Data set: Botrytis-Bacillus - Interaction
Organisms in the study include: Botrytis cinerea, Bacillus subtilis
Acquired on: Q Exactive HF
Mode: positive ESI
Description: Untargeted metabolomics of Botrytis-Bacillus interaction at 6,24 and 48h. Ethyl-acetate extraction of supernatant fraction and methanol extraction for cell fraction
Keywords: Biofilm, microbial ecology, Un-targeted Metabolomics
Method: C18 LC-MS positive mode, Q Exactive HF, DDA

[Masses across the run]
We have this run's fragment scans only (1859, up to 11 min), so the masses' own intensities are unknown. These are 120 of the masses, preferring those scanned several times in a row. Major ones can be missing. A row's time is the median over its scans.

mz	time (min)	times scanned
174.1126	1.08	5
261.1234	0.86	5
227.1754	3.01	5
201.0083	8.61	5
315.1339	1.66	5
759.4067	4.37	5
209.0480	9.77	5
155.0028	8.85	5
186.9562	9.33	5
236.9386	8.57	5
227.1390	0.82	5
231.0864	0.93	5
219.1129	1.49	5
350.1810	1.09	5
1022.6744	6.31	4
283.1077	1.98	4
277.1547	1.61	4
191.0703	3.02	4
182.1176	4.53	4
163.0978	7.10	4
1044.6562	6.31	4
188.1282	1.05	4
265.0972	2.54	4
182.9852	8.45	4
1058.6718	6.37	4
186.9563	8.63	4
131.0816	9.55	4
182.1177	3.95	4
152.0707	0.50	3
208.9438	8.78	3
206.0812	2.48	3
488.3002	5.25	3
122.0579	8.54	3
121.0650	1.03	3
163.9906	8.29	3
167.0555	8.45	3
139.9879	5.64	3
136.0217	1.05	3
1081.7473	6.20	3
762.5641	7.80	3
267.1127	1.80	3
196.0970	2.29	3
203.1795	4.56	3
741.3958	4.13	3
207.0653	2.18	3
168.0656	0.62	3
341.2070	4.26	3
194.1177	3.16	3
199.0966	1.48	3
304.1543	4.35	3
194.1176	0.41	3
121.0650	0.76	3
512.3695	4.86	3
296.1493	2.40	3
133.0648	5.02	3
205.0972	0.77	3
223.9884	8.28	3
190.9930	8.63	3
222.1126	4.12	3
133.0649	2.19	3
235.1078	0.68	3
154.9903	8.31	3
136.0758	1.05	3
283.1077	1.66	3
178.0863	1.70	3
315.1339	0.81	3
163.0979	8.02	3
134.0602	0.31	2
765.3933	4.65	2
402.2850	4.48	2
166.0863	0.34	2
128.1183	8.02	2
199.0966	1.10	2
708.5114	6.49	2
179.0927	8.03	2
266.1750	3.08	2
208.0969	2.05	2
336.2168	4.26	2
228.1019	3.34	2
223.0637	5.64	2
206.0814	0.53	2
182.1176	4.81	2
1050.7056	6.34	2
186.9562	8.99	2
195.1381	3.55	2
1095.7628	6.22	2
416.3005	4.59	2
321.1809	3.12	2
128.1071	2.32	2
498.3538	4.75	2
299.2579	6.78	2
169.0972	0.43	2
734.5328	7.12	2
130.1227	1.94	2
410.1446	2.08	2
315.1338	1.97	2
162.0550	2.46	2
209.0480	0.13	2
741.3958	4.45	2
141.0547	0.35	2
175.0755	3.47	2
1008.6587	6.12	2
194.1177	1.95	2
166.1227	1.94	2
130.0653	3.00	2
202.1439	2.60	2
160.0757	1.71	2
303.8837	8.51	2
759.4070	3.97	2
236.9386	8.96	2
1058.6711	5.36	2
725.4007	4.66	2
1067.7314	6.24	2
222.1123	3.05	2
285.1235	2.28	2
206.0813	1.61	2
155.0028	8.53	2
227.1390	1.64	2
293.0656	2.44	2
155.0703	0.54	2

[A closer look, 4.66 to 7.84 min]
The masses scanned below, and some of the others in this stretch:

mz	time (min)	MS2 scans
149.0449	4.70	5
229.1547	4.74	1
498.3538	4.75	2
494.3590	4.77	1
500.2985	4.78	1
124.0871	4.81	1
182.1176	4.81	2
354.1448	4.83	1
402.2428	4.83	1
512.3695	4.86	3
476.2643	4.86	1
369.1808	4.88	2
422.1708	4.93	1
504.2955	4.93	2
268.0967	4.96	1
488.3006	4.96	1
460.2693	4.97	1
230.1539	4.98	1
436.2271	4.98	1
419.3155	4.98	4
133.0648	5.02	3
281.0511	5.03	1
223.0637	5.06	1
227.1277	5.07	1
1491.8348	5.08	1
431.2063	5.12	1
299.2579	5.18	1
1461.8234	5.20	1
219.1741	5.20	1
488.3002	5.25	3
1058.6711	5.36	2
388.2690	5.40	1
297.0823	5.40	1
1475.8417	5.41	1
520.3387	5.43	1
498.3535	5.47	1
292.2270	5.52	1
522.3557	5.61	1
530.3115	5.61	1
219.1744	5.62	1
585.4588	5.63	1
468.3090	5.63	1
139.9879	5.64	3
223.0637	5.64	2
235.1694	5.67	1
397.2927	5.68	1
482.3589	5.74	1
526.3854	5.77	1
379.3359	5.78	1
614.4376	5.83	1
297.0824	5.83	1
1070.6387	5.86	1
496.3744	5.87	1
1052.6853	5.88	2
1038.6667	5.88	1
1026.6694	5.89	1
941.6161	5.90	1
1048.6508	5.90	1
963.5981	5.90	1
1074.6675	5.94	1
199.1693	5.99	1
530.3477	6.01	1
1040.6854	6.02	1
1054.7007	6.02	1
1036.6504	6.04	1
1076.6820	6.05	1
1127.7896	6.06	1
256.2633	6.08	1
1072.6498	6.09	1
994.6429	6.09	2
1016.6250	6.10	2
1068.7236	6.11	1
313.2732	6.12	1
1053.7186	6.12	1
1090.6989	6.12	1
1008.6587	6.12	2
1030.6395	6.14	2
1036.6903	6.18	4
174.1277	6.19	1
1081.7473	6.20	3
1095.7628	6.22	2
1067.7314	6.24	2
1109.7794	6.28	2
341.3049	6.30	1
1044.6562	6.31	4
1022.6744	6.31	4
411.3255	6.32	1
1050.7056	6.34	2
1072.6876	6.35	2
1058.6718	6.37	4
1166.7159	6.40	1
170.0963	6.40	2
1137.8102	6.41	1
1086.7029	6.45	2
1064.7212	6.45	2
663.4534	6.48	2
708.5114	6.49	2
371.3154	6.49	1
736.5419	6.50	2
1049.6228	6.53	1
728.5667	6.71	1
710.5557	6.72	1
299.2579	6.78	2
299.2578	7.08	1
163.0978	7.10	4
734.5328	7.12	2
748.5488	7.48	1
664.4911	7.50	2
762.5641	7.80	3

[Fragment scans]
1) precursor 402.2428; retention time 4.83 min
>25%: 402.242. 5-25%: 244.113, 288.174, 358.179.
Ion formula probably C27H32NO2+.

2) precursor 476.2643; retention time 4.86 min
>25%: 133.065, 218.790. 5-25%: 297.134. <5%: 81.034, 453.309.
Ion formula probably C26H38NO7+.
Possible structures for C26H34O7 [M+NH4]+ (probability):
- 14% 1,3-Dideacetyl-7-Deacetoxy-7-Oxokhivorin, CC1(C)C(O)CC(O)C2(C)C1CC(=O)C1(C)C2CCC2(C)C(c3ccoc3)OC(=O)C3OC321
- 86% something else
Annotated peaks:
- m/z 297.134 C15H21O6+
- m/z 133.065 C9H9O+
- m/z 81.034 C5H5O+

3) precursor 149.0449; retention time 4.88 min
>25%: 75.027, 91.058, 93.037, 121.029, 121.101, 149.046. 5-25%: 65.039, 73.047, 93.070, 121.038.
No confident match or formula.

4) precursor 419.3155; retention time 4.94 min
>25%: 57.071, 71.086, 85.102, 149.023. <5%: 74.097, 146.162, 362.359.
C26H43O4+; most likely C26H42O4 as [M+H]+. No structure assigned. Likely class: Benzene and substituted derivatives.
Annotated peaks:
- m/z 149.023 C8H5O3+
- m/z 85.102 C6H13+
- m/z 71.086 C5H11+
- m/z 57.071 C4H9+

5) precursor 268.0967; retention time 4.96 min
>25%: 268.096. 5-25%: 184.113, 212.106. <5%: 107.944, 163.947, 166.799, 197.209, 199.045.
Composition C16H14NO3+; not identified further. Likely class: Coumarins and derivatives.
Annotated peaks:
- m/z 268.096 C16H14NO3+ precursor
- m/z 212.106 C14H14NO+ (C2O2 lost)
- m/z 184.113 C13H14N+ (C3O3 lost)

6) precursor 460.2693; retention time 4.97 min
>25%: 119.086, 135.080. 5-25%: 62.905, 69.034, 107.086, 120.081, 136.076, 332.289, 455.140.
Ion formula probably C26H38NO6+. This scan alone may not settle the call.
Annotated peaks:
- m/z 135.080 C9H11O+
- m/z 119.086 C9H11+
- m/z 107.086 C8H11+
- m/z 69.034 C4H5O+

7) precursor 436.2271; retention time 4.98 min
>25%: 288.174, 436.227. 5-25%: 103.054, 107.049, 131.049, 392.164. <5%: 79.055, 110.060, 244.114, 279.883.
Ion formula probably C30H30NO2+.
Annotated peaks:
- m/z 436.227 C30H30NO2+ precursor
- m/z 288.174 C21H22N+
- m/z 131.049 C9H7O+
- m/z 110.060 C6H8NO+
- m/z 107.049 C7H7O+
- m/z 103.054 C8H7+
- m/z 79.055 C6H7+

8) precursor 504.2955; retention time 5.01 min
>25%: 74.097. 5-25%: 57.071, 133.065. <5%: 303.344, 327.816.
Ion formula probably C28H42NO7+. This scan alone may not settle the call.
Annotated peaks:
- m/z 133.065 C9H9O+
- m/z 74.097 C4H12N+
- m/z 57.071 C4H9+

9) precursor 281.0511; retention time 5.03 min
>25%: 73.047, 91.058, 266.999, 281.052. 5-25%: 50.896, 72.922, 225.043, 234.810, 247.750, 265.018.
Reads as siloxane background ion.

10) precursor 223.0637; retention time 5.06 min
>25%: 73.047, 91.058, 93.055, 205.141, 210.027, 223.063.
Reads as metal adduct ion. This scan alone may not settle the call.

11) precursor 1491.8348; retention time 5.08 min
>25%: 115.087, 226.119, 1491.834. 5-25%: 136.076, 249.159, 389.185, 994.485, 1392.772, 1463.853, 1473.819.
C74H115N12O20+; most likely C74H114N12O20 as [M+H]+. No structure assigned. Likely class: Peptidomimetics.
Possible structures for C74H114N12O20 [M+H]+ (probability):
- 26% Plipastatin B 1, CCCCCCCCCCCCCC(O)CC(=O)NC(CCC(=O)O)C(=O)NC(CCCN)C(=O)NC1Cc2ccc(cc2)OC(=O)C(C(C)CC)NC(=O)C(Cc2ccc(O)cc2)NC(=O)C(CCC(N)=O)NC(=O)C2CCCN2C(=O)C(C(C)C)NC(=O)C(CCC(=O)O)NC(=O)C(C(C)O)NC1=O
- 5% SNA-60-367-8, CCCCCCCCCCCCCCC(O)CC(=O)NC(CCC(=O)O)C(=O)NC(CCCN)C(=O)NC1Cc2ccc(cc2)OC(=O)C(C(C)C)NC(=O)C(Cc2ccc(O)cc2)NC(=O)C(CCC(N)=O)NC(=O)C2CCCN2C(=O)C(C(C)C)NC(=O)C(CCC(=O)O)NC(=O)C(C(C)O)NC1=O
- 4% SNA-60-367-5, CCC(C)C1N=C(O)C(Cc2ccc(O)cc2)N=C(O)C(CCC(N)=O)N=C(O)C2CCCN2C(=O)C(C(C)C)N=C(O)C(CCC(=O)O)N=C(O)C(C(C)O)N=C(O)C(NC(=O)C(CCCN)NC(=O)C(CCC(=O)O)NC(=O)CC(O)CCCCCCCCCCC(C)C)Cc2ccc(cc2)OC1=O
- 65% something else
Annotated peaks:
- m/z 1491.834 C74H115N12O20+ precursor
- m/z 249.159 C14H21N2O2+
- m/z 226.119 C10H16N3O3+
- m/z 136.076 C8H10NO+
- m/z 115.087 C5H11N2O+

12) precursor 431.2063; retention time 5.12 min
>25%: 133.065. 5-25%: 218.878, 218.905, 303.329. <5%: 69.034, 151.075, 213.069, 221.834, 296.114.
Ion formula probably C24H31O7+. This scan alone may not settle the call.
Annotated peaks:
- m/z 151.075 C9H11O2+
- m/z 133.065 C9H9O+

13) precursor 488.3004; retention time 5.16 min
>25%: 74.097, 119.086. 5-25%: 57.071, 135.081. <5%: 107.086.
Formula candidates: C28H42NO6+, score 0.74. If C28H42NO6+: peaks explained: 135.081 C9H11O+, 119.086 C9H11+, 74.097 C4H12N+, 57.071 C4H9+.

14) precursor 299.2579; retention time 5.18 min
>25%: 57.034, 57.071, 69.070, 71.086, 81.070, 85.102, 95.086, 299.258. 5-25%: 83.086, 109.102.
Probably MG 15:0, C18H36O4, as [M+H-H2O]+.
Annotated peaks:
- m/z 299.258 C18H35O3+ precursor
- m/z 109.102 C8H13+
- m/z 95.086 C7H11+
- m/z 85.102 C6H13+
- m/z 83.086 C6H11+
- m/z 81.070 C6H9+
- m/z 71.086 C5H11+
- m/z 69.070 C5H9+
- m/z 57.071 C4H9+
- m/z 57.034 C3H5O+

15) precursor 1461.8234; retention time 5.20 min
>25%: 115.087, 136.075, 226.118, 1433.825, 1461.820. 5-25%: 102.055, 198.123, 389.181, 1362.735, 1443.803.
C73H113N12O19+; most likely C73H112N12O19 as [M+H]+. No structure assigned. Likely class: Peptidomimetics.
Annotated peaks:
- m/z 1461.820 C73H113N12O19+ precursor
- m/z 1362.735 C71H100N11O16+
- m/z 226.118 C10H16N3O3+
- m/z 198.123 C7H14N6O+•
- m/z 136.075 C8H10NO+
- m/z 115.087 C5H11N2O+
- m/z 102.055 C4H8NO2+

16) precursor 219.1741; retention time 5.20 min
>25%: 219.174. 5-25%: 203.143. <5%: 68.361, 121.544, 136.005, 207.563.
Composition C15H23O+; not identified further. This scan alone may not settle the call.
Annotated peaks:
- m/z 219.174 C15H23O+ precursor
- m/z 203.143 C14H19O+ (CH4 lost)

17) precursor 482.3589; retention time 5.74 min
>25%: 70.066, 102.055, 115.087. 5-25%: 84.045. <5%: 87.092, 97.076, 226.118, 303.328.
Ion formula probably C26H48N3O5+. Likely class: Carboxylic acids and derivatives.
Annotated peaks:
- m/z 115.087 C5H11N2O+
- m/z 102.055 C4H8NO2+
- m/z 84.045 C4H6NO+
- m/z 70.066 C4H8N+

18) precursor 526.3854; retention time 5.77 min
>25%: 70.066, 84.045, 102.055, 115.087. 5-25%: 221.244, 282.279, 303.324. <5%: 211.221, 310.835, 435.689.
C28H52N3O6+; most likely C28H51N3O6 as [M+H]+. No structure assigned.
Annotated peaks:
- m/z 282.279 C18H36NO+
- m/z 115.087 C5H11N2O+
- m/z 102.055 C4H8NO2+
- m/z 84.045 C4H6NO+
- m/z 70.066 C4H8N+

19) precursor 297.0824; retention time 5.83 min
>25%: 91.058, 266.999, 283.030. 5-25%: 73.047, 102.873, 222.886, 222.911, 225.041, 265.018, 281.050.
Probably not a sample metabolite as such: iron adduct ion, FeC10H25O4S+.

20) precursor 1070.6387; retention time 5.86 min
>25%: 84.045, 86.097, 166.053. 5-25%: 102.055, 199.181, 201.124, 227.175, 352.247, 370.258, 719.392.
C52H92N7O14S+; most likely C52H91N7O14S as [M+H]+. No structure assigned. This scan alone may not settle the call.
Annotated peaks:
- m/z 227.175 C12H23N2O2+
- m/z 201.124 C9H17N2O3+
- m/z 199.181 C11H23N2O+
- m/z 166.053 C5H12NO3S+
- m/z 102.055 C4H8NO2+
- m/z 86.097 C5H12N+
- m/z 84.045 C4H6NO+

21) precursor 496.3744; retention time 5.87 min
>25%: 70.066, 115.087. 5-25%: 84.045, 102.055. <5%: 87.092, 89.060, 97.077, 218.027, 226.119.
Ion formula probably C27H50N3O5+.
Annotated peaks:
- m/z 115.087 C5H11N2O+
- m/z 102.055 C4H8NO2+
- m/z 84.045 C4H6NO+
- m/z 70.066 C4H8N+

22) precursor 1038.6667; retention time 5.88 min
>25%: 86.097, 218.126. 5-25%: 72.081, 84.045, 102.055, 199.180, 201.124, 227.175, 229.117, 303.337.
C52H92N7O14+; most likely C52H91N7O14 as [M+H]+. No structure assigned.
Possible structures for C52H91N7O14 [M+H]+ (probability):
- 7% CC(C)CC1NC(=O)C(CCC(=O)O)NC(=O)CC(CCCCCCCCCC(C)O)OC(=O)C(CC(C)C)NC(=O)C(CC(C)C)NC(=O)C(CC(=O)O)NC(=O)C(C(C)C)NC(=O)C(CC(C)C)NC1=O (in silico)
- 3% CCC(O)CCCCCCCCC1CC(=O)NC(CCC(=O)O)C(=O)NC(CC(C)C)C(=O)NC(CC(C)C)C(=O)NC(C(C)C)C(=O)NC(CC(=O)O)C(=O)NC(CC(C)C)C(=O)NC(CC(C)C)C(=O)O1 (in silico)
- 90% something else
Annotated peaks:
- m/z 201.124 C9H17N2O3+
- m/z 102.055 C4H8NO2+
- m/z 86.097 C5H12N+
- m/z 84.045 C4H6NO+
- m/z 72.081 C4H10N+

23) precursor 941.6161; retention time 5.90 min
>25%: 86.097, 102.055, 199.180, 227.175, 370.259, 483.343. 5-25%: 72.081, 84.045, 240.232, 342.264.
C47H85N6O13+; most likely C47H84N6O13 as [M+H]+. No structure assigned.
Annotated peaks:
- m/z 483.343 C26H47N2O6+
- m/z 370.259 C20H36NO5+
- m/z 342.264 C19H36NO4+
- m/z 240.232 C15H30NO+
- m/z 227.175 C12H23N2O2+
- m/z 199.180 C11H23N2O+
- m/z 102.055 C4H8NO2+
- m/z 86.097 C5H12N+
- m/z 84.045 C4H6NO+
- m/z 72.081 C4H10N+

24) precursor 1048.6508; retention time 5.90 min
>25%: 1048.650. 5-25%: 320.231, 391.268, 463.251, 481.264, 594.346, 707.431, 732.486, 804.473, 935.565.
Tentatively CC(C)CCCCCCCC(O)CC(=O)NC(CCC(=O)O)C(=O)NC(CC(C)C)C(=O)NC(CC(C)C)C(=O)NC(C(=O)NC(CC(=O)O)C(=O)NC(CC(C)C)C(=O)NC(CC(C)C)C(=O)O)C(C)C or a related isomer (C51H91N7O14, [M+Na]+).
Annotated peaks:
- m/z 1048.650 C51H91N7NaO14+ precursor
- m/z 320.231 C16H31N3NaO2+

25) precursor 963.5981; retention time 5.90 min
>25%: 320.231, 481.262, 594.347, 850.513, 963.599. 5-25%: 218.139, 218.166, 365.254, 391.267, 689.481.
Elutes with scan 23, and together they fit one molecule, C47H84N6O13, as [M+H]+ there and [M+Na]+ here. That would make the ion C47H84N6NaO13+.
Annotated peaks:
- m/z 963.599 C47H84N6NaO13+ precursor
- m/z 391.267 C16H35N6O5+
- m/z 218.166 C13H20N3+

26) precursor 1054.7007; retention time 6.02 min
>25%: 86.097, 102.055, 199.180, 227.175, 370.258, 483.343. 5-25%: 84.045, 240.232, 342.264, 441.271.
Tentatively CCC(C)CCCCCCCCC(O)CC(=O)NC(CCC(=O)O)C(=O)NC(CC(C)C)C(=O)NC(CC(C)C)C(=O)NC(C(=O)NC(CC(=O)O)C(=O)NC(CC(C)C)C(=O)NC(CC(C)C)C(=O)O)C(C)C or a related isomer (C53H95N7O14, [M+H]+). Likely class: Carboxylic acids and derivatives.
Possible structures for C53H95N7O14 [M+H]+ (probability):
- 19% CCC(C)CCCCCCCCC(O)CC(=O)NC(CCC(=O)O)C(=O)NC(CC(C)C)C(=O)NC(CC(C)C)C(=O)NC(C(=O)NC(CC(=O)O)C(=O)NC(CC(C)C)C(=O)NC(CC(C)C)C(=O)O)C(C)C
- 12% CC(C)CCCCCCCCCC(O)CC(=O)NC(CCC(=O)O)C(=O)NC(CC(C)C)C(=O)NC(CC(C)C)C(=O)NC(C(=O)NC(CC(=O)O)C(=O)NC(CC(C)C)C(=O)NC(CC(C)C)C(=O)O)C(C)C
- 5% Gageostatin B, CCC(C)CC(C)CCCCCC(O)CC(=O)NC(CCC(=O)O)C(=O)NC(CC(C)C)C(=O)NC(CC(C)C)C(=O)NC(C(=O)NC(CC(=O)O)C(=O)NC(CC(C)C)C(=O)NC(CC(C)C)C(=O)O)C(C)C
- 64% something else
Annotated peaks:
- m/z 483.343 C26H47N2O6+
- m/z 342.264 C19H36NO4+
- m/z 240.232 C15H30NO+
- m/z 227.175 C12H23N2O2+
- m/z 199.180 C11H23N2O+
- m/z 102.055 C4H8NO2+
- m/z 86.097 C5H12N+
- m/z 84.045 C4H6NO+

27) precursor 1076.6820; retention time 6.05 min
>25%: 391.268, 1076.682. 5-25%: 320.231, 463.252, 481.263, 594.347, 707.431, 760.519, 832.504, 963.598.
Comes out with scan 26, and together they fit one molecule, C53H95N7O14, as [M+H]+ there and [M+Na]+ here. So this ion is probably C53H95N7NaO14+.
Possible structures for C53H95N7O14 [M+Na]+ (probability):
- 14% CC(C)CCCCCCCCCC(O)CC(=O)NC(CCC(=O)O)C(=O)NC(CC(C)C)C(=O)NC(CC(C)C)C(=O)NC(C(=O)NC(CC(=O)O)C(=O)NC(CC(C)C)C(=O)NC(CC(C)C)C(=O)O)C(C)C
- 13% CCC(C)CCCCCCCCC(O)CC(=O)NC(CCC(=O)O)C(=O)NC(CC(C)C)C(=O)NC(CC(C)C)C(=O)NC(C(=O)NC(CC(=O)O)C(=O)NC(CC(C)C)C(=O)NC(CC(C)C)C(=O)O)C(C)C
- 3% Gageostatin B, CCC(C)CC(C)CCCCCC(O)CC(=O)NC(CCC(=O)O)C(=O)NC(CC(C)C)C(=O)NC(CC(C)C)C(=O)NC(C(=O)NC(CC(=O)O)C(=O)NC(CC(C)C)C(=O)NC(CC(C)C)C(=O)O)C(C)C
- 70% something else
Annotated peaks:
- m/z 1076.682 C53H95N7NaO14+ precursor
- m/z 963.598 C47H84N6NaO13+

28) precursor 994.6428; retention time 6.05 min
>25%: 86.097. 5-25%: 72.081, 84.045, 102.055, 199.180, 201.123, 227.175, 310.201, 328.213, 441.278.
C50H88N7O13+; most likely C50H87N7O13 as [M+H]+. No structure assigned. Likely class: Peptidomimetics.
Possible structures for C50H87N7O13 [M+H]+ (probability):
- 23% CCCCCCCCCC1CC(=O)NC(CCC(=O)O)C(=O)NC(CC(C)C)C(=O)NC(CC(C)C)C(=O)NC(C(C)C)C(=O)NC(CC(=O)O)C(=O)NC(CC(C)C)C(=O)NC(CC(C)C)C(=O)O1
- 20% Lipopeptide NO, CC(C)CCCCCCC1CC(=O)NC(CCC(=O)O)C(=O)NC(CC(C)C)C(=O)NC(CC(C)C)C(=O)NC(C(C)C)C(=O)NC(CC(=O)O)C(=O)NC(CC(C)C)C(=O)NC(CC(C)C)C(=O)O1
- 57% something else
Annotated peaks:
- m/z 441.278 C27H33N6+
- m/z 310.201 C17H28NO4+
- m/z 227.175 C12H23N2O2+
- m/z 201.123 C9H17N2O3+
- m/z 199.180 C11H23N2O+
- m/z 102.055 C4H8NO2+
- m/z 86.097 C5H12N+
- m/z 84.045 C4H6NO+
- m/z 72.081 C4H10N+

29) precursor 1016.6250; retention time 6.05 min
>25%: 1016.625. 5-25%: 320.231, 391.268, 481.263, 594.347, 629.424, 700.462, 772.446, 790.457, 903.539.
Comes out with scan 28, and the two masses fit one molecule, C50H87N7O13, as [M+H]+ there and [M+Na]+ here. Tentatively Lipopeptide NO, CC(C)CCCCCCC1CC(=O)NC(CCC(=O)O)C(=O)NC(CC(C)C)C(=O)NC(CC(C)C)C(=O)NC(C(C)C)C(=O)NC(CC(=O)O)C(=O)NC(CC(C)C)C(=O)NC(CC(C)C)C(=O)O1 or a related isomer (C50H87N7O13, [M+Na]+). Likely class: Peptidomimetics.
Possible structures for C50H87N7O13 [M+Na]+ (probability):
- 16% Lipopeptide NO, CC(C)CCCCCCC1CC(=O)NC(CCC(=O)O)C(=O)NC(CC(C)C)C(=O)NC(CC(C)C)C(=O)NC(C(C)C)C(=O)NC(CC(=O)O)C(=O)NC(CC(C)C)C(=O)NC(CC(C)C)C(=O)O1
- 9% CCCCCCCCCC1CC(=O)NC(CCC(=O)O)C(=O)NC(CC(C)C)C(=O)NC(CC(C)C)C(=O)NC(C(C)C)C(=O)NC(CC(=O)O)C(=O)NC(CC(C)C)C(=O)NC(CC(C)C)C(=O)O1
- 3% CCC(C)C1NC(=O)C(CC(C)C)NC(=O)C(CC(=O)O)NC(=O)C(C(C)C)NC(=O)C(CC(C)C)NC(=O)C(CC(C)C)NC(=O)C(CCC(=O)O)NC(=O)CC(CCCCCCC(C)C)OC1=O (in silico)
- 72% something else
Annotated peaks:
- m/z 1016.625 C50H87N7NaO13+ precursor
- m/z 320.231 C16H31N3NaO2+

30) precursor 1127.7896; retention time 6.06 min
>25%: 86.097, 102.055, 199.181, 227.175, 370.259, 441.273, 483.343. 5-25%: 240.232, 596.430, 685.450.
By mass alone: 102.055 C4H8NO2+, 86.097 C5H12N+.

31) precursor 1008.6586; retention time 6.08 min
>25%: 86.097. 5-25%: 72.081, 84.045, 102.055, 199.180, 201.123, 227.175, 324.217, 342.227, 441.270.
C51H90N7O13+; most likely C51H89N7O13 as [M+H]+. No structure assigned. Likely class: Peptidomimetics.
Annotated peaks:
- m/z 342.227 C16H30N4O4+•
- m/z 324.217 C18H30NO4+
- m/z 227.175 C12H23N2O2+
- m/z 201.123 C9H17N2O3+
- m/z 199.180 C11H23N2O+
- m/z 102.055 C4H8NO2+
- m/z 86.097 C5H12N+
- m/z 84.045 C4H6NO+
- m/z 72.081 C4H10N+

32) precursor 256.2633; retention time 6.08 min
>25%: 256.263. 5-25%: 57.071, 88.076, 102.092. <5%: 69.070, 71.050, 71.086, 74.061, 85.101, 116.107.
Likely Palmitamide, CCCCCCCCCCCCCCCC(N)=O or a close isomer (C16H33NO, [M+H]+). Likely class: Fatty Acyls.
Annotated peaks:
- m/z 256.263 C16H34NO+ precursor
- m/z 116.107 C6H14NO+
- m/z 102.092 C5H12NO+
- m/z 88.076 C4H10NO+
- m/z 85.101 C6H13+
- m/z 74.061 C3H8NO+
- m/z 71.086 C5H11+
- m/z 71.050 C4H7O+
- m/z 69.070 C5H9+
- m/z 57.071 C4H9+

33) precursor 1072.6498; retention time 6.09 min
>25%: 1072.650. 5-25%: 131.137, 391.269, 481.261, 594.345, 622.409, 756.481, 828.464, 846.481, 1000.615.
Ion formula probably C52H92N7O14S+. What was isolated is the M+2 isotope of that ion.

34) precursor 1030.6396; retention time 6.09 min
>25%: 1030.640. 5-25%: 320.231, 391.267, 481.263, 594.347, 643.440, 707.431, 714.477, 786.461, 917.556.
Appears at about the same time as scan 31, and together they fit one molecule, C51H89N7O13, as [M+H]+ there and [M+Na]+ here. That would make the ion C51H89N7NaO13+.
Possible structures for C51H89N7O13 [M+Na]+ (probability):
- 17% Surfactin A, CC(C)CCCCCCCC1CC(=O)NC(CCC(=O)O)C(=O)NC(CC(C)C)C(=O)NC(CC(C)C)C(=O)NC(C(C)C)C(=O)NC(CC(=O)O)C(=O)NC(CC(C)C)C(=O)NC(CC(C)C)C(=O)O1
- 8% CCC(C)C1NC(=O)C(CC(C)C)NC(=O)C(CC(=O)O)NC(=O)C(C(C)C)NC(=O)C(CC(C)C)NC(=O)C(CC(C)C)NC(=O)C(CCC(=O)O)NC(=O)CC(CCCCCCCC(C)C)OC1=O
- 8% CCC(C)CCCCCCC1CC(=O)NC(CCC(=O)O)C(=O)NC(CC(C)C)C(=O)NC(CC(C)C)C(=O)NC(C(C)C)C(=O)NC(CC(=O)O)C(=O)NC(CC(C)C)C(=O)NC(CC(C)C)C(=O)O1
- 6% CCC(C)CCCCCCC1CC(=O)NC(CCC(=O)O)C(=O)NC(CC(C)C)C(=O)NC(CC(C)C)C(=O)NC(C(C)C)C(=O)NC(CC(=O)O)C(=O)NC(CC(C)C)C(=O)NC(C(C)CC)C(=O)O1
- 3% Gageostatin C, CCC(C)CC(C)CCCC=CC(=O)NC(CCC(=O)O)C(=O)NC(CC(C)C)C(=O)NC(CC(C)C)C(=O)NC(C(=O)NC(CC(=O)O)C(=O)NC(CC(C)C)C(=O)NC(CC(C)C)C(=O)O)C(C)C
- 58% something else
Annotated peaks:
- m/z 1030.640 C51H89N7NaO13+ precursor
- m/z 917.556 C45H78N6NaO12+

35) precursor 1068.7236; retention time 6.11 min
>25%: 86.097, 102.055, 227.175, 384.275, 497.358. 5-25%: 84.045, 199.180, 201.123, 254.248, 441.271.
By mass alone: 102.055 C4H8NO2+, 86.097 C5H12N+, 84.045 C4H6NO+.

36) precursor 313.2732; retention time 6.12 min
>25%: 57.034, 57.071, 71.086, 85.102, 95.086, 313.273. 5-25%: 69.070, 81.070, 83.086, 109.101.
Probably MG 16:0, C19H38O4, as [M+H-H2O]+.
Annotated peaks:
- m/z 313.273 C19H37O3+ precursor
- m/z 109.101 C8H13+
- m/z 95.086 C7H11+
- m/z 85.102 C6H13+
- m/z 83.086 C6H11+
- m/z 81.070 C6H9+
- m/z 71.086 C5H11+
- m/z 69.070 C5H9+
- m/z 57.071 C4H9+
- m/z 57.034 C3H5O+

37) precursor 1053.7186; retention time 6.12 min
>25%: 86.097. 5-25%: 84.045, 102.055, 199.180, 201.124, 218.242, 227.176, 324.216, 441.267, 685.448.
Tentatively CCCCCCCCCCCCC1CC(=O)NC(CCC(=O)O)C(=O)NC(CC(C)C)C(=O)NC(CC(C)C)C(=O)NC(C(C)C)C(=O)NC(CC(=O)O)C(=O)NC(CC(C)C)C(=O)NC(CC(C)C)C(=O)O1 or a related isomer (C53H93N7O13, [M+NH4]+). Likely class: Peptidomimetics.
Annotated peaks:
- m/z 441.267 C16H37N6O8+
- m/z 324.216 C16H28N4O3+•
- m/z 227.176 C12H23N2O2+
- m/z 201.124 C9H17N2O3+
- m/z 199.180 C11H23N2O+
- m/z 102.055 C4H8NO2+
- m/z 86.097 C5H12N+
- m/z 84.045 C4H6NO+

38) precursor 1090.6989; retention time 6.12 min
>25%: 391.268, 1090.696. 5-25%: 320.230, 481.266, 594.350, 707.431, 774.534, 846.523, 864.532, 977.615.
Ion formula probably C54H97N7NaO14+. Another ion of the same compound would help confirm this.
Annotated peaks:
- m/z 1090.696 C54H97N7NaO14+ precursor
- m/z 977.615 C48H86N6NaO13+
- m/z 320.230 C13H30N5O4+

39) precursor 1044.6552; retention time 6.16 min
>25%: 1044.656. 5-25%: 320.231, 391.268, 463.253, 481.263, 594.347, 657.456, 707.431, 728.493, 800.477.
[M+Na]+ of Surfactin B (C52H91N7O13); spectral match. CC(C)CCCCCCCCC1CC(=O)NC(CCC(=O)O)C(=O)NC(CC(C)C)C(=O)NC(CC(C)C)C(=O)NC(C(C)C)C(=O)NC(CC(=O)O)C(=O)NC(CC(C)C)C(=O)NC(CC(C)C)C(=O)O1 Chain, branch and double-bond positions are not determined. Compound class: Organic acids and derivatives / Peptidomimetics.

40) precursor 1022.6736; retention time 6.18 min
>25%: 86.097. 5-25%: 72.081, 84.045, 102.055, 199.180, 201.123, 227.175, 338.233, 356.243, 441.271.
Comes out with scan 39, and together they fit one molecule, C52H91N7O13, as [M+Na]+ there and [M+H]+ here. So this ion is probably C52H92N7O13+.
Annotated peaks:
- m/z 356.243 C19H34NO5+
- m/z 338.233 C19H32NO4+
- m/z 227.175 C12H23N2O2+
- m/z 201.123 C9H17N2O3+
- m/z 199.180 C11H23N2O+
- m/z 102.055 C4H8NO2+
- m/z 86.097 C5H12N+
- m/z 84.045 C4H6NO+
- m/z 72.081 C4H10N+

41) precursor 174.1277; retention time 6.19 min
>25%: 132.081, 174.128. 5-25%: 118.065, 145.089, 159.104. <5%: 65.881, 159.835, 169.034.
Tentatively 2,2,4-Trimethyl-1,2-dihydroquinoline, CC1=CC(C)(C)Nc2ccccc21 or a related isomer (C12H15N, [M+H]+).
Possible structures for C12H15N [M+H]+ (probability):
- 38% 2,2,4-Trimethyl-1,2-dihydroquinoline, CC1=CC(C)(C)Nc2ccccc21
- 62% something else
Annotated peaks:
- m/z 174.128 C12H16N+ precursor
- m/z 159.104 C11H13N+•
- m/z 145.089 C10H11N+•
- m/z 132.081 C9H10N+ (C3H6 lost)
- m/z 118.065 C8H8N+ (C4H8 lost)

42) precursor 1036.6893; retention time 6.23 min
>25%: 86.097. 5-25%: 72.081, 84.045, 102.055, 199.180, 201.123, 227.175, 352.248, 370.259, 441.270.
C53H94N7O13+; most likely C53H93N7O13 as [M+H]+. No structure assigned. Likely class: Peptidomimetics.
Annotated peaks:
- m/z 352.248 C20H34NO4+
- m/z 227.175 C12H23N2O2+
- m/z 201.123 C9H17N2O3+
- m/z 199.180 C11H23N2O+
- m/z 102.055 C4H8NO2+
- m/z 86.097 C5H12N+
- m/z 84.045 C4H6NO+
- m/z 72.081 C4H10N+

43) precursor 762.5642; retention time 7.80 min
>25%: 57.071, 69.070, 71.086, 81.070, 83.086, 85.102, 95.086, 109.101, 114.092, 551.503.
C41H81NO9P+; most likely C41H80NO9P as [M+H]+. No structure assigned. Likely class: Glycerophospholipids.
Possible structures for C41H80NO9P [M+H]+ (probability):
- 44% CCCCCCCCCCCCCCCC(=O)OCC(COP(=O)(O)OCCNC(=O)CCC)OC(=O)CCCCCCCCCCCCCCC
- 3% CCCCCCCCCCCCCCCCC(=O)OCC(COP(=O)(O)OCCNC(C)=O)OC(=O)CCCCCCCCCCCCCCCC
- 53% something else
Annotated peaks:
- m/z 551.503 C35H67O4+
- m/z 114.092 C6H12NO+
- m/z 109.101 C8H13+
- m/z 95.086 C7H11+
- m/z 85.102 C6H13+
- m/z 83.086 C6H11+
- m/z 81.070 C6H9+
- m/z 71.086 C5H11+
- m/z 69.070 C5H9+
- m/z 57.071 C4H9+

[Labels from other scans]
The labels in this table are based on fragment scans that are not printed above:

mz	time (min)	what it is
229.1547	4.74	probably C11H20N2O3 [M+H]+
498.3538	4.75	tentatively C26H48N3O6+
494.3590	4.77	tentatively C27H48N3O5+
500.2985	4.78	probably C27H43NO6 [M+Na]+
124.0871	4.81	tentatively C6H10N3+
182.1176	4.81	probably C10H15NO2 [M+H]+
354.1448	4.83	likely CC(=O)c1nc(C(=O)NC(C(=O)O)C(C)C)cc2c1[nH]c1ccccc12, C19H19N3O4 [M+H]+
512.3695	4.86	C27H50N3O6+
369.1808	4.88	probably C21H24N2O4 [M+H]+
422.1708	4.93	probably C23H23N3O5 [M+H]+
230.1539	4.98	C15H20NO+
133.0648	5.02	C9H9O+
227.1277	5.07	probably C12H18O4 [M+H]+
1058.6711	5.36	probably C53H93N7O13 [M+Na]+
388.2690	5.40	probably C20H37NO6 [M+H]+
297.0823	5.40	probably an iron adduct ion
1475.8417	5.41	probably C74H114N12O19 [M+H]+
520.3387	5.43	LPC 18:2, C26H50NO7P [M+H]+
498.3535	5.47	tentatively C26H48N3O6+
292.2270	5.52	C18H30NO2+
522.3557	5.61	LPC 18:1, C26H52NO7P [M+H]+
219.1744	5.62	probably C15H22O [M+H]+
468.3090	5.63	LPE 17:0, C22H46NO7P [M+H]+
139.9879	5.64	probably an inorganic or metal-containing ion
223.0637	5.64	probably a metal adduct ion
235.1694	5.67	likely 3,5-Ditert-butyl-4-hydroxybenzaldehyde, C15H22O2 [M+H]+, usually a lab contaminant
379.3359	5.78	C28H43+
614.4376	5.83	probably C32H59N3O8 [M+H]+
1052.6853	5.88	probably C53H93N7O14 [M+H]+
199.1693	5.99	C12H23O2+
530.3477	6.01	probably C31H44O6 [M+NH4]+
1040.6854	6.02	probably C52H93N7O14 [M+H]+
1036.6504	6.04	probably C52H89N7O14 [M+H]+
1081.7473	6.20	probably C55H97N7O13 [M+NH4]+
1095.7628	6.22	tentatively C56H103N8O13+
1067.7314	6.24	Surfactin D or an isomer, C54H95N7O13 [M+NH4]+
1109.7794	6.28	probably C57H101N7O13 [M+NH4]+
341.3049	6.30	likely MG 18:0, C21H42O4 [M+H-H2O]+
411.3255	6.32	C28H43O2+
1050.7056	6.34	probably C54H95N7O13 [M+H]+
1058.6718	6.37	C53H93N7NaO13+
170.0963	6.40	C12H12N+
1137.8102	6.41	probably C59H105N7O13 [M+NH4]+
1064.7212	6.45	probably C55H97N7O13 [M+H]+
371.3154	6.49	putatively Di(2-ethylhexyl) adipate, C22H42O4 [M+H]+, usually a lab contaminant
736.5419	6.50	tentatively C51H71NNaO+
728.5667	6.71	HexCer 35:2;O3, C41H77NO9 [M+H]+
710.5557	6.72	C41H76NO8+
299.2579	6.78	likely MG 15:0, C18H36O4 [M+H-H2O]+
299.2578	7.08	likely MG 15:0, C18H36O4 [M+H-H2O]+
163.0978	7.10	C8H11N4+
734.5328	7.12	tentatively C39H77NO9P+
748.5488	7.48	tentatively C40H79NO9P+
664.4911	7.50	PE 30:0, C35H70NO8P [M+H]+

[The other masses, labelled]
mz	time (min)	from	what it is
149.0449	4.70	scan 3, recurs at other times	unknown (perhaps background, or a peak's tail)
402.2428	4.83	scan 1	tentatively C27H32NO2+
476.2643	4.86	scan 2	tentatively C26H38NO7+
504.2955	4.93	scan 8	tentatively C28H42NO7+
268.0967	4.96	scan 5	C16H14NO3+
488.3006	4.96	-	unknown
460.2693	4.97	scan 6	tentatively C26H38NO6+
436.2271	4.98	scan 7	tentatively C30H30NO2+
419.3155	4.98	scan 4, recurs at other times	probably C26H42O4 [M+H]+ (perhaps background, or a peak's tail)
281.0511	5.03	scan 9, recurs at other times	probably a siloxane background ion (perhaps background, or a peak's tail)
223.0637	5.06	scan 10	probably a metal adduct ion
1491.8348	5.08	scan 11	probably C74H114N12O20 [M+H]+
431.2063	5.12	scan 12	tentatively C24H31O7+
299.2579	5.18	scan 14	likely MG 15:0, C18H36O4 [M+H-H2O]+
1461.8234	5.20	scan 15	probably C73H112N12O19 [M+H]+
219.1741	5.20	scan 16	probably C15H23O+
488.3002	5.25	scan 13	unknown
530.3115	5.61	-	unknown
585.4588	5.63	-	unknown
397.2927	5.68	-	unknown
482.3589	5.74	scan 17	tentatively C26H48N3O5+
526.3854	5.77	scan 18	probably C28H51N3O6 [M+H]+
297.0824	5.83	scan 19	probably an iron adduct ion
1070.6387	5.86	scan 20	probably C52H91N7O14S [M+H]+
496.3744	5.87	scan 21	tentatively C27H50N3O5+
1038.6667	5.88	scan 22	probably C52H91N7O14 [M+H]+
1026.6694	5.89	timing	probably [M+H]+ of the molecule that gives 1048.6508 (C51H91N7O14)
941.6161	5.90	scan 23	probably C47H84N6O13 [M+H]+
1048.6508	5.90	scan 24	tentatively CC(C)CCCCCCCC(O)CC(=O)NC(CCC(=O)O)C(=O)NC(CC(C)C)C(=O)NC(CC(C)C)C(=O)NC(C(=O)NC(CC(=O)O)C(=O)NC(CC(C)C)C(=O)NC(CC(C)C)C(=O)O)C(C)C or an isomer, C51H91N7O14 [M+Na]+
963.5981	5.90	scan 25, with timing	probably [M+Na]+ of the molecule that gives 941.6161 (C47H84N6O13)
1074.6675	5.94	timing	probably [M+Na]+ of the molecule that gives 1052.6853 (C53H93N7O14)
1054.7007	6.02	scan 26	tentatively CCC(C)CCCCCCCCC(O)CC(=O)NC(CCC(=O)O)C(=O)NC(CC(C)C)C(=O)NC(CC(C)C)C(=O)NC(C(=O)NC(CC(=O)O)C(=O)NC(CC(C)C)C(=O)NC(CC(C)C)C(=O)O)C(C)C or an isomer, C53H95N7O14 [M+H]+
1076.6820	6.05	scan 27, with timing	probably [M+Na]+ of the molecule that gives 1054.7007 (C53H95N7O14)
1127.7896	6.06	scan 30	unknown
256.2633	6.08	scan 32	likely Palmitamide or an isomer, C16H33NO [M+H]+, usually a lab contaminant
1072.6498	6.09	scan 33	perhaps an isotope peak of C52H92N7O14S+
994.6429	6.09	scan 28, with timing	probably [M+H]+ of the molecule that gives 1016.6250 (tentatively Lipopeptide NO or an isomer)
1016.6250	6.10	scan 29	tentatively Lipopeptide NO or an isomer, C50H87N7O13 [M+Na]+
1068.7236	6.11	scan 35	unknown
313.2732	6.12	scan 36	likely MG 16:0, C19H38O4 [M+H-H2O]+
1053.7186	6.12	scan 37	tentatively CCCCCCCCCCCCC1CC(=O)NC(CCC(=O)O)C(=O)NC(CC(C)C)C(=O)NC(CC(C)C)C(=O)NC(C(C)C)C(=O)NC(CC(=O)O)C(=O)NC(CC(C)C)C(=O)NC(CC(C)C)C(=O)O1 or an isomer, C53H93N7O13 [M+NH4]+
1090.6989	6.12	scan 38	tentatively C54H97N7NaO14+
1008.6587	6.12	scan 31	probably C51H89N7O13 [M+H]+
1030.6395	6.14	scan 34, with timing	probably [M+Na]+ of the molecule that gives 1008.6587 (C51H89N7O13)
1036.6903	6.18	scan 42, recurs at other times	probably C53H93N7O13 [M+H]+ (perhaps background, or a peak's tail)
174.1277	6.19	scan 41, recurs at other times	tentatively 2,2,4-Trimethyl-1,2-dihydroquinoline or an isomer, C12H15N [M+H]+, usually a lab contaminant (perhaps background, or a peak's tail)
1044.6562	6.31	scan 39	putatively Surfactin B or an isomer, C52H91N7O13 [M+Na]+
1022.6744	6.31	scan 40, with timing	probably [M+H]+ of the molecule that gives 1044.6562 (putatively Surfactin B or an isomer)
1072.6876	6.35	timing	probably [M+Na]+ of the molecule that gives 1050.7056 (C54H95N7O13)
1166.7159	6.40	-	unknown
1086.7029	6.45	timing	probably [M+Na]+ of the molecule that gives 1064.7212 (C55H97N7O13)
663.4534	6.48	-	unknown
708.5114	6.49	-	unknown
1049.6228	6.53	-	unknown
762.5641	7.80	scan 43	probably C41H80NO9P [M+H]+

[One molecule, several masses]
- At 5.88 min, 2 masses probably come from one molecule, C53H93N7O14: 1052.6853 [M+H]+ and 1074.6675 [M+Na]+.
- At 5.90 min, 2 masses probably come from one molecule, C47H84N6O13: 941.6161 [M+H]+ and 963.5981 [M+Na]+.
- At 5.90 min, 2 masses probably come from one molecule, tentatively CC(C)CCCCCCCC(O)CC(=O)NC(CCC(=O)O)C(=O)NC(CC(C)C)C(=O)NC(CC(C)C)C(=O)NC(C(=O)NC(CC(=O)O)C(=O)NC(CC(C)C)C(=O)NC(CC(C)C)C(=O)O)C(C)C or an isomer (C51H91N7O14): 1048.6508 [M+Na]+ and 1026.6694 [M+H]+.
- At 6.02 min, 2 masses probably come from one molecule, tentatively CCC(C)CCCCCCCCC(O)CC(=O)NC(CCC(=O)O)C(=O)NC(CC(C)C)C(=O)NC(CC(C)C)C(=O)NC(C(=O)NC(CC(=O)O)C(=O)NC(CC(C)C)C(=O)NC(CC(C)C)C(=O)O)C(C)C or an isomer (C53H95N7O14): 1054.7007 [M+H]+ and 1076.6820 [M+Na]+.
- At 6.10 min, 2 masses probably come from one molecule, tentatively Lipopeptide NO or an isomer (C50H87N7O13): 1016.6250 [M+Na]+ and 994.6429 [M+H]+.
- At 6.12 min, 2 masses probably come from one molecule, C51H89N7O13: 1008.6587 [M+H]+ and 1030.6395 [M+Na]+.
- At 6.31 min, 2 masses probably come from one molecule, putatively Surfactin B or an isomer (C52H91N7O13): 1044.6562 [M+Na]+ and 1022.6744 [M+H]+.
- At 6.34 min, 2 masses probably come from one molecule, C54H95N7O13: 1050.7056 [M+H]+ and 1072.6876 [M+Na]+.
- At 6.45 min, 2 masses probably come from one molecule, C55H97N7O13: 1064.7212 [M+H]+ and 1086.7029 [M+Na]+.